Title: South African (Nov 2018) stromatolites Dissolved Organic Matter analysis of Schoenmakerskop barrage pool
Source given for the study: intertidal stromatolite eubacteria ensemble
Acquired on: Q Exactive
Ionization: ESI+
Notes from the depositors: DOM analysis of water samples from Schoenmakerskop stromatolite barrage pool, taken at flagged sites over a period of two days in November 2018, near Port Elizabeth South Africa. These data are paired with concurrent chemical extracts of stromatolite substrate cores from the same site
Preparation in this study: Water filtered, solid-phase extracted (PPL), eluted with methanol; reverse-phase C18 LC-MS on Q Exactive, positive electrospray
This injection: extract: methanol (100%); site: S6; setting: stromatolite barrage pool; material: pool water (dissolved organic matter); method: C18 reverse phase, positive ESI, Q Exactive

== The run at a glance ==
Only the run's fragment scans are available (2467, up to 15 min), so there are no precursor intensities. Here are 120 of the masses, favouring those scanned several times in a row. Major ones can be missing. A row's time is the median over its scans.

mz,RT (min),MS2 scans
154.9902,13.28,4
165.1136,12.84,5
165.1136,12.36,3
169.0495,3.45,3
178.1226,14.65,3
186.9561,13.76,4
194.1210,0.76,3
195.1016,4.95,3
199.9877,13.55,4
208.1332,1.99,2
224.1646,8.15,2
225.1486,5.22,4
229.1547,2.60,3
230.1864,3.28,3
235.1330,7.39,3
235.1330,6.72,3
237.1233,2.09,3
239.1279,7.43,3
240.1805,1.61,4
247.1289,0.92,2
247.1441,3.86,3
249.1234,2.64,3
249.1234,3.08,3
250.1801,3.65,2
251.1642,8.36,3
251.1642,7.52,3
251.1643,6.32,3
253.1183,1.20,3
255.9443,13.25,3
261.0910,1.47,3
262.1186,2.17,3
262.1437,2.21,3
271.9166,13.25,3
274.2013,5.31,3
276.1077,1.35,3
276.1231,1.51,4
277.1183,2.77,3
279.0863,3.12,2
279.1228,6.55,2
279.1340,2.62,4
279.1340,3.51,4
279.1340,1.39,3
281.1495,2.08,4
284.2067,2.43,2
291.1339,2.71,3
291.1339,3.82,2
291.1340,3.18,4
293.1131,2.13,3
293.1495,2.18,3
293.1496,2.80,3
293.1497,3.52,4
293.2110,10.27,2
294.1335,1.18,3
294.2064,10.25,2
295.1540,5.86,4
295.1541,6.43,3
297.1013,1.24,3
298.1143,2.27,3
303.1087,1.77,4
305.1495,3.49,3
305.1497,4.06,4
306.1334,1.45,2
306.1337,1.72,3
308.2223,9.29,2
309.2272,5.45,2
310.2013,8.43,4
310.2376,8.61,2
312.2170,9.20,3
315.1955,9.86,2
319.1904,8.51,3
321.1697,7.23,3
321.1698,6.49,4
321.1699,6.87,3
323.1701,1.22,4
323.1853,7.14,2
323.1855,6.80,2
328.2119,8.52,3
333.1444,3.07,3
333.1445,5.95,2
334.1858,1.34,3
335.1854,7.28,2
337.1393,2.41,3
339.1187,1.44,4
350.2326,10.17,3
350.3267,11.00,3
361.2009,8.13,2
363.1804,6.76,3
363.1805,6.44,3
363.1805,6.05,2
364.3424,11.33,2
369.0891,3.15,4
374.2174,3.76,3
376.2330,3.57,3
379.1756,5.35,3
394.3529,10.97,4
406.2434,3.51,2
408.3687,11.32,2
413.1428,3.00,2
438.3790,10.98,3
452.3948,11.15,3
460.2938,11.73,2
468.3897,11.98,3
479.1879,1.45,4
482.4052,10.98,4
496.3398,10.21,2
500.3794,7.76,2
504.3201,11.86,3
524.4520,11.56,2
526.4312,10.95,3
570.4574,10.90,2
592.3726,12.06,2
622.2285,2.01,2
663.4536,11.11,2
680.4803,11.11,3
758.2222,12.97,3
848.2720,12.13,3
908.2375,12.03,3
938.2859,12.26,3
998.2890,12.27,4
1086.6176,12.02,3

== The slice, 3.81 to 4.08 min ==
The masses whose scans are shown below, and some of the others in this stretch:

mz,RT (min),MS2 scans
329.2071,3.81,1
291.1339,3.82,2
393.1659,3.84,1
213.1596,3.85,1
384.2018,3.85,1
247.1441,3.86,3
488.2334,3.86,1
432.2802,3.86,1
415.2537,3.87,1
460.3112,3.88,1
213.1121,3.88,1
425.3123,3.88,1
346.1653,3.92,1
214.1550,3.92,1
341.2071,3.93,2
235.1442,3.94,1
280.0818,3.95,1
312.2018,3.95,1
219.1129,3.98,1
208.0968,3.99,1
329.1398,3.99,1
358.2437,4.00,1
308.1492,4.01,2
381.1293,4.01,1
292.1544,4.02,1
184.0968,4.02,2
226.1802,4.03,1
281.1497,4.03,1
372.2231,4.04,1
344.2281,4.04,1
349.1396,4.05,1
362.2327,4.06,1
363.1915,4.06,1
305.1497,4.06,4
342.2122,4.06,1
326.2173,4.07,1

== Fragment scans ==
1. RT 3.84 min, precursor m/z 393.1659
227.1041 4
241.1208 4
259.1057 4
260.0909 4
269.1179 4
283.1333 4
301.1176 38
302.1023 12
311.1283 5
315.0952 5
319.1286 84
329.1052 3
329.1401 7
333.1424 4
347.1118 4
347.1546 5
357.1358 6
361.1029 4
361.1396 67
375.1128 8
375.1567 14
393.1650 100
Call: Tentative composition C19H25N2O7+.
Peaks: 393.1650: precursor; 361.1396: C18H21N2O6+ loss of CH4O; 347.1118: C18H19O7+ loss of CH6N2; 319.1286: C16H19N2O5+ loss of C3H6O2; 302.1023: C16H16NO5+ loss of C3H9NO2; 301.1176: C16H17N2O4+ loss of C3H8O3; 283.1333: C18H19O3+; 269.1179: C17H17O3+; 260.0909: C14H14NO4+

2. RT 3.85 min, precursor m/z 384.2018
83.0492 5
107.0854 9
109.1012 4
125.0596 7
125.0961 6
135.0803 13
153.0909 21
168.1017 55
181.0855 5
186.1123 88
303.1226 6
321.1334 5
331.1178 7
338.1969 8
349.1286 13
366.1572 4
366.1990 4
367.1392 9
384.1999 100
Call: C19H30NO7+; most likely C19H29NO7 as [M+H]+. No structure assigned.
Peaks: 384.1999: precursor; 338.1969: C18H28NO5+ loss of CH2O2; 321.1334: C17H21O6+; 303.1226: C17H19O5+; 186.1123: C9H16NO3+; 181.0855: C10H13O3+; 168.1017: C9H14NO2+; 153.0909: C9H13O2+; 125.0961: C8H13O+; 125.0596: C7H9O2+; 109.1012: C8H13+; 107.0854: C8H11+; 83.0492: C5H7O+

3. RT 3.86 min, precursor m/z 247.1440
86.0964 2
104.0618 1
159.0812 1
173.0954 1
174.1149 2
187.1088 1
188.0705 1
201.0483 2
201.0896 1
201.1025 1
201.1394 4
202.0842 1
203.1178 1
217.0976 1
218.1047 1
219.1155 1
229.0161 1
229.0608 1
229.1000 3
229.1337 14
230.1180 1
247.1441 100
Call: Ion formula C14H19N2O2+; adduct and structure open.
Peaks: 247.1441: precursor; 230.1180: C14H16NO2+ loss of NH3; 229.1337: C14H17N2O+ loss of H2O; 217.0976: C12H13N2O2+ loss of C2H6; 203.1178: C12H15N2O+ loss of C2H4O; 201.1394: C13H17N2+ loss of CH2O2; 201.1025: C12H13N2O+ loss of C2H6O; 188.0705: C11H10NO2+ loss of C3H9N; 174.1149: C11H14N2+•; 173.0954: C12H13O+ loss of C2H6N2O; 159.0812: C11H11O+ loss of C3H8N2O; 86.0964: C5H12N+

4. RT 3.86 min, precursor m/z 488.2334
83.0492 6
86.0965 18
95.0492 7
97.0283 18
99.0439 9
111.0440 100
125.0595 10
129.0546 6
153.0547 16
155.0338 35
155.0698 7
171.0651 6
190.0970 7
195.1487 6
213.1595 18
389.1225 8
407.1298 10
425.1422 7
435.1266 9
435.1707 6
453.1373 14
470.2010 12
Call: Small ions: 171.0651 C8H11O4+, 155.0698 C8H11O3+, 155.0338 C7H7O4+, 153.0547 C8H9O3+, 129.0546 C6H9O3+, 125.0595 C7H9O2+, 111.0440 C6H7O2+, 99.0439 C5H7O2+, 97.0283 C5H5O2+, 95.0492 C6H7O+, 86.0965 C5H12N+, 83.0492 C5H7O+.

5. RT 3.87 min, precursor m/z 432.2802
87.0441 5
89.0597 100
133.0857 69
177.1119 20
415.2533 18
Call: Likely Nonaethylene glycol, OCCOCCOCCOCCOCCOCCOCCOCCOCCO (C18H38O10, [M+NH4]+). Likely class: Organooxygen compounds.
Peaks: 415.2533: C18H39O10+ loss of NH3; 177.1119: C8H17O4+ (*CCOCCOCCOCCO); 89.0597: C4H9O2+ (*CCOCCO); 87.0441: C4H7O2+
Ranked candidates for C18H38O10 [M+NH4]+: Nonaethylene glycol, OCCOCCOCCOCCOCCOCCOCCOCCOCCO 0.88; something else 0.12

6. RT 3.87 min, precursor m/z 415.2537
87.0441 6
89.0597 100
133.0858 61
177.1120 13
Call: Elutes with scan 5, and together they fit one molecule, C18H38O10, as [M+NH4]+ there and [M+H]+ here. Formula C18H38O10, ion [M+H]+. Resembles Nonaethylene glycol (C(COCCO)OCCOCCOCCOCCOCCOCCOCCO) but not peak for peak; possibly an isomer.
Peaks: 177.1120: C8H17O4+; 89.0597: C4H9O2+; 87.0441: C4H7O2+

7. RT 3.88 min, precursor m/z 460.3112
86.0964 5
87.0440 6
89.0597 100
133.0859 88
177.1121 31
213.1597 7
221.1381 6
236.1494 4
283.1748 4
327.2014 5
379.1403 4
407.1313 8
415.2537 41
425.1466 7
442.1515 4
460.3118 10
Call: [M+NH4]+ of C20H42O10; best candidate, uncertain: PEG-10EO, CCOCCOCCOCCOCCOCCOCCOCCOCCOCCO. Likely class: Organooxygen compounds.
Peaks: 460.3118: precursor; 415.2537: C18H39O10+ loss of C2H7N; 327.2014: C14H31O8+; 283.1748: C12H27O7+; 236.1494: C10H22NO5+; 221.1381: C10H21O5+; 177.1121: C8H17O4+; 89.0597: C4H9O2+; 87.0440: C4H7O2+
Ranked candidates for C20H42O10 [M+NH4]+: PEG-10EO, CCOCCOCCOCCOCCOCCOCCOCCOCCOCCO 0.52; something else 0.48

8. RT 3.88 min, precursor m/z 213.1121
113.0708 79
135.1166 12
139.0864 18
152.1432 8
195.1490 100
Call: Ion formula C11H17O4+; adduct and structure open. This scan alone may not settle the call. Much of the strong signal is not assigned to this ion.

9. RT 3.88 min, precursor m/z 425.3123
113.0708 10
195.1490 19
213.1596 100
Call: Tentative composition C22H41N4O4+.
Peaks: 213.1596: C11H21N2O2+; 195.1490: C11H19N2O+; 113.0708: C5H9N2O+

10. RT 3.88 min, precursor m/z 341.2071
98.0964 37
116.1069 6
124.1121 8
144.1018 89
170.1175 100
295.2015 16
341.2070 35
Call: Perindoprilat, CCCC(NC(C)C(=O)N1C(C(=O)O)CC2CCCCC21)C(=O)O or a close isomer (C17H28N2O5, [M+H]+). Likely class: Carboxylic acids and derivatives.
Peaks: 341.2070: precursor; 295.2015: C16H27N2O3+ loss of CH2O2; 170.1175: C9H16NO2+; 144.1018: C7H14NO2+; 124.1121: C8H14N+; 116.1069: C6H14NO+; 98.0964: C6H12N+

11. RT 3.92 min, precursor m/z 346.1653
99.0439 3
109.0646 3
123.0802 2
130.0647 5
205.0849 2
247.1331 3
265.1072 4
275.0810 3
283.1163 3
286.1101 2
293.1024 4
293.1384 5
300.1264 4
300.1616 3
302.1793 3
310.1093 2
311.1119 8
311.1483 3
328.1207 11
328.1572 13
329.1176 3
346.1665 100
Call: Small ions: 130.0647 C9H8N+, 109.0646 C7H9O+, 99.0439 C5H7O2+.

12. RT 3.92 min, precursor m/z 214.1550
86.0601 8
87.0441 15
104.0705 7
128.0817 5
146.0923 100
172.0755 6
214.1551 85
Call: C10H20N3O2+; most likely C10H19N3O2 as [M+H]+. No structure assigned.
Peaks: 214.1551: precursor; 146.0923: C5H12N3O2+ loss of C5H8; 128.0817: C5H10N3O+ loss of C5H10O; 104.0705: C4H10NO2+; 87.0441: C4H7O2+; 86.0601: C4H8NO+
Ranked candidates for C10H19N3O2 [M+H]+: CC(C)=CCNC(N)=NCCCC(=O)O 0.21; N-(3-carboxypropyl)-N-(3-methyl-2-butenyl) guanidine, CC(C)=CCN(CCCC(=O)O)C(=N)N 0.10; CC(C)=CCOC(=O)CCCN=C(N)N (in silico) 0.06; something else 0.63

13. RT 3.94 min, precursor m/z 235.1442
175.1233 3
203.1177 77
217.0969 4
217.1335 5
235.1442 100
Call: Ion formula C13H19N2O2+; adduct and structure open.
Peaks: 235.1442: precursor; 217.1335: C13H17N2O+ loss of H2O; 203.1177: C12H15N2O+ loss of CH4O; 175.1233: C11H15N2+ loss of C2H4O2

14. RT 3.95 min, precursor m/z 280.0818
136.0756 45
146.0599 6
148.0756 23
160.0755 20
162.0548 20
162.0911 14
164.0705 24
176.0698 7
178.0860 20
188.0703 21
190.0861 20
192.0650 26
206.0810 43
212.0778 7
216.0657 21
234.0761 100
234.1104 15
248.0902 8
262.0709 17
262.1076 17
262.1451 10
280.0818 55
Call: Ion formula C13H14NO6+; adduct and structure open.
Peaks: 280.0818: precursor; 262.0709: C13H12NO5+ loss of H2O; 234.0761: C12H12NO4+ loss of CH2O2; 216.0657: C12H10NO3+ loss of CH2O2 + H2O; 206.0810: C11H12NO3+ loss of C2H2O3; 192.0650: C10H10NO3+ loss of C3H4O3; 190.0861: C11H12NO2+ loss of C2H2O4; 188.0703: C11H10NO2+ loss of C2H4O4; 178.0860: C10H12NO2+; 176.0698: C10H10NO2+; 164.0705: C9H10NO2+; 162.0911: C10H12NO+; 162.0548: C9H8NO2+; 160.0755: C10H10NO+; 148.0756: C9H10NO+; 146.0599: C9H8NO+; 136.0756: C8H10NO+

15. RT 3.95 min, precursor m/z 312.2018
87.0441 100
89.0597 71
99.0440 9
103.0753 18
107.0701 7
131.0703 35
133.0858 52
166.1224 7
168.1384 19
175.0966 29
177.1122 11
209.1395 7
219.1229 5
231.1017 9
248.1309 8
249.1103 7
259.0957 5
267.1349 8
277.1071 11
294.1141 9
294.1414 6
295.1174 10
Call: C13H30NO7+; most likely C13H26O7 as [M+NH4]+. No structure assigned.
Peaks: 219.1229: C10H19O5+; 177.1122: C8H17O4+; 168.1384: C10H18NO+; 166.1224: C10H16NO+; 131.0703: C6H11O3+; 107.0701: C4H11O3+; 103.0753: C5H11O2+; 99.0440: C5H7O2+; 89.0597: C4H9O2+; 87.0441: C4H7O2+
Ranked candidates for C13H26O7 [M+NH4]+: COCCOCCOCCOCCOCCC(=O)OC 0.18; something else 0.82

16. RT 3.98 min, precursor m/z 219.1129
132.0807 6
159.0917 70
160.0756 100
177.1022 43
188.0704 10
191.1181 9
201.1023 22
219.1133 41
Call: C12H15N2O2+; most likely C12H14N2O2 as [M+H]+. No structure assigned. Likely class: Indoles and derivatives.
Peaks: 219.1133: precursor; 201.1023: C12H13N2O+ loss of H2O; 191.1181: C11H15N2O+ loss of CO; 188.0704: C11H10NO2+ loss of CH5N; 177.1022: C10H13N2O+ loss of C2H2O; 160.0756: C10H10NO+ loss of C2H5NO; 159.0917: C10H11N2+ loss of C2H4O2; 132.0807: C9H10N+ loss of C3H5NO2
Ranked candidates for C12H14N2O2 [M+H]+: N-Acetylserotonin, CC(=O)NCCc1c[nH]c2ccc(O)cc12 0.11; 3a-acetoxyl-1,2,3,3a,8,8a-hexahydropyrrolo-[2,3-b]indol, CC(=O)OC12CCNC1Nc1ccccc12 0.03; something else 0.86

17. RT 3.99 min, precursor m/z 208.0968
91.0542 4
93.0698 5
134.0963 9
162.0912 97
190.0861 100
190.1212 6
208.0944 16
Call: C11H14NO3+; most likely C11H13NO3 as [M+H]+. No structure assigned.
Peaks: 208.0944: precursor; 190.0861: C11H12NO2+ loss of H2O; 162.0912: C10H12NO+ loss of CH2O2; 134.0963: C9H12N+ loss of C2H2O3; 93.0698: C7H9+; 91.0542: C7H7+

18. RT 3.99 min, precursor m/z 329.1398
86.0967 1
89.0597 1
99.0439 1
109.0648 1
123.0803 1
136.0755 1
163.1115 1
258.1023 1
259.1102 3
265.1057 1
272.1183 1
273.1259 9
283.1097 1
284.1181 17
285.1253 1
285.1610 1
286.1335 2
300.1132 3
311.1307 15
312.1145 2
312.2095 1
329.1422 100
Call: Precursor loses HNCO to 286.1335, CH3NO to 284.1181. Small ions: 163.1115 C11H15O+, 136.0755 C8H10NO+, 89.0597 C4H9O2+.

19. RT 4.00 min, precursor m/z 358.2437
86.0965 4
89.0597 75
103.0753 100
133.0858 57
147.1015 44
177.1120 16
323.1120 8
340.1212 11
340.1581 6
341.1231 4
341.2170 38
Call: Likely COCCOCCOCCOCCOCCOCCOCCO (C15H32O8, [M+NH4]+).
Peaks: 341.2170: C15H33O8+ loss of NH3; 177.1120: C8H17O4+; 147.1015: C7H15O3+ (*CCOCCOCCOC); 103.0753: C5H11O2+ (*CCOCCOC); 89.0597: C4H9O2+
Ranked candidates for C15H32O8 [M+NH4]+: COCCOCCOCCOCCOCCOCCOCCO 0.74; something else 0.26

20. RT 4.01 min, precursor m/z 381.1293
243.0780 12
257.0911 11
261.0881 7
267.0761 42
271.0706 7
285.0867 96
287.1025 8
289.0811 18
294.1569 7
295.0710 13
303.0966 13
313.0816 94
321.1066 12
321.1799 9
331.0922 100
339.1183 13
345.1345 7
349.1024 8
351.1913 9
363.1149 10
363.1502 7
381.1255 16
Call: C17H21N2O8+; most likely C17H20N2O8 as [M+H]+. No structure assigned.
Peaks: 381.1255: precursor; 349.1024: C16H17N2O7+ loss of CH4O; 339.1183: C15H19N2O7+ loss of C2H2O; 331.0922: C16H15N2O6+; 313.0816: C16H13N2O5+; 303.0966: C15H15N2O5+ loss of C2H6O3; 295.0710: C16H11N2O4+; 289.0811: C14H13N2O5+ loss of C3H8O3; 287.1025: C15H15N2O4+ loss of C2H6O4; 285.0867: C15H13N2O4+; 271.0706: C14H11N2O4+; 267.0761: C15H11N2O3+; 257.0911: C14H13N2O3+

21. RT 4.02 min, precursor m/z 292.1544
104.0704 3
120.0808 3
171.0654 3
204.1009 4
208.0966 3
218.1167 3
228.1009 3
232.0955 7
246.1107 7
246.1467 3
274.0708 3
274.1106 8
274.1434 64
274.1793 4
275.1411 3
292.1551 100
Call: Ion formula C16H22NO4+; adduct and structure open.
Peaks: 292.1551: precursor; 274.1434: C16H20NO3+ loss of H2O; 228.1009: C14H14NO2+; 218.1167: C13H16NO2+ loss of C3H6O2; 208.0966: C11H14NO3+ loss of C5H8O; 204.1009: C12H14NO2+ loss of C4H8O2; 171.0654: C8H11O4+; 120.0808: C8H10N+; 104.0704: C4H10NO2+

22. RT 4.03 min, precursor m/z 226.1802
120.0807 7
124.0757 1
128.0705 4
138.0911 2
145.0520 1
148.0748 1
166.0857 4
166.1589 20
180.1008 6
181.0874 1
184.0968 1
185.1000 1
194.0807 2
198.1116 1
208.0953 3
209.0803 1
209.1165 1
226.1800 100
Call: Tentative composition C13H24NO2+.
Peaks: 226.1800: precursor; 166.1589: C11H20N+ loss of C2H4O2; 138.0911: C8H12NO+ loss of C5H12O; 128.0705: C6H10NO2+ loss of C7H14; 124.0757: C7H10NO+; 120.0807: C8H10N+

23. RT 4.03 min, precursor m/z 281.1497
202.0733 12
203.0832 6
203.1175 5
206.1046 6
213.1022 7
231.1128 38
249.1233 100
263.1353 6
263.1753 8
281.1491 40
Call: Tentative composition C14H21N2O4+.
Peaks: 281.1491: precursor; 249.1233: C13H17N2O3+ loss of CH4O; 231.1128: C13H15N2O2+; 213.1022: C13H13N2O+; 203.1175: C12H15N2O+ loss of C2H6O3; 202.0733: C11H10N2O2+•

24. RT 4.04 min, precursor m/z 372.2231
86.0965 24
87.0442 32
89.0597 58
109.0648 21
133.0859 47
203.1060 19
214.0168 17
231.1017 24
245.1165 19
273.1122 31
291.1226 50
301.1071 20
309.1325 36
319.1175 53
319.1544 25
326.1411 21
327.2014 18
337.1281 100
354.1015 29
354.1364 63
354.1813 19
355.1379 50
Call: Ion formula C15H34NO9+; adduct and structure open. This scan alone may not settle the call.

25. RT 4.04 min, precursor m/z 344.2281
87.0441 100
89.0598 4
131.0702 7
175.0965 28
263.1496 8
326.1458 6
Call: [M+NH4]+ of C14H30O8; best candidate, uncertain: heptaethylene glycol, OCCOCCOCCOCCOCCOCCOCCO.
Peaks: 263.1496: C12H23O6+; 175.0965: C8H15O4+; 131.0702: C6H11O3+; 89.0598: C4H9O2+; 87.0441: C4H7O2+
Ranked candidates for C14H30O8 [M+NH4]+: heptaethylene glycol, OCCOCCOCCOCCOCCOCCOCCO 0.67; something else 0.33

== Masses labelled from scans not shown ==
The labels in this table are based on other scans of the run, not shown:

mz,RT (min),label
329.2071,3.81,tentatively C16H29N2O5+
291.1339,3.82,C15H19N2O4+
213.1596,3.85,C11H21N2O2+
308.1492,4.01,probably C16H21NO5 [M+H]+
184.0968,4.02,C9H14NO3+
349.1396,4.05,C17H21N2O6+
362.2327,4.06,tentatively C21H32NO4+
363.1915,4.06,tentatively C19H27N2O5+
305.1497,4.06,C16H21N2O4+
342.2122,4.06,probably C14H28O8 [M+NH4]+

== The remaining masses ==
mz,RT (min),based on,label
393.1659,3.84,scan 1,tentatively C19H25N2O7+
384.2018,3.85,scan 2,probably C19H29NO7 [M+H]+
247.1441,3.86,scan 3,C14H19N2O2+
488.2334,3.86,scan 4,unassigned
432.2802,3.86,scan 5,"likely Nonaethylene glycol, C18H38O10 [M+NH4]+, usually a lab contaminant"
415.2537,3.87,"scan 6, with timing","probably [M+H]+ of the molecule that gives 432.2802 (likely Nonaethylene glycol), usually a lab contaminant"
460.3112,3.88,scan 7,"tentatively PEG-10EO, C20H42O10 [M+NH4]+, usually a lab contaminant"
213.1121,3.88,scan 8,probably C11H17O4+ (the spectrum may be mixed)
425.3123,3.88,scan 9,tentatively C22H41N4O4+
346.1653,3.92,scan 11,unassigned
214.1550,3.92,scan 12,probably C10H19N3O2 [M+H]+
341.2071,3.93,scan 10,"Perindoprilat or an isomer, C17H28N2O5 [M+H]+"
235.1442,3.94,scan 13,C13H19N2O2+
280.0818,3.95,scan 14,C13H14NO6+
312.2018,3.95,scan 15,probably C13H26O7 [M+NH4]+
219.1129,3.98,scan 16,probably C12H14N2O2 [M+H]+
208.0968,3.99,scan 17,probably C11H13NO3 [M+H]+
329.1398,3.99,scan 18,unassigned
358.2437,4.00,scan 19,"likely COCCOCCOCCOCCOCCOCCOCCO, C15H32O8 [M+NH4]+, usually a lab contaminant"
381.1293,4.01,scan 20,probably C17H20N2O8 [M+H]+
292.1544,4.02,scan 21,C16H22NO4+
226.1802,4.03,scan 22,tentatively C13H24NO2+
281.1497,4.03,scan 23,tentatively C14H21N2O4+
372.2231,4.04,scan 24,probably C15H34NO9+
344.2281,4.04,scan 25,"tentatively heptaethylene glycol, C14H30O8 [M+NH4]+, usually a lab contaminant"
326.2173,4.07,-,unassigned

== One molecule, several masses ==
- At 3.86 min, 2 masses probably come from one molecule, likely Nonaethylene glycol (C18H38O10), usually a lab contaminant: 432.2802 [M+NH4]+ and 415.2537 [M+H]+.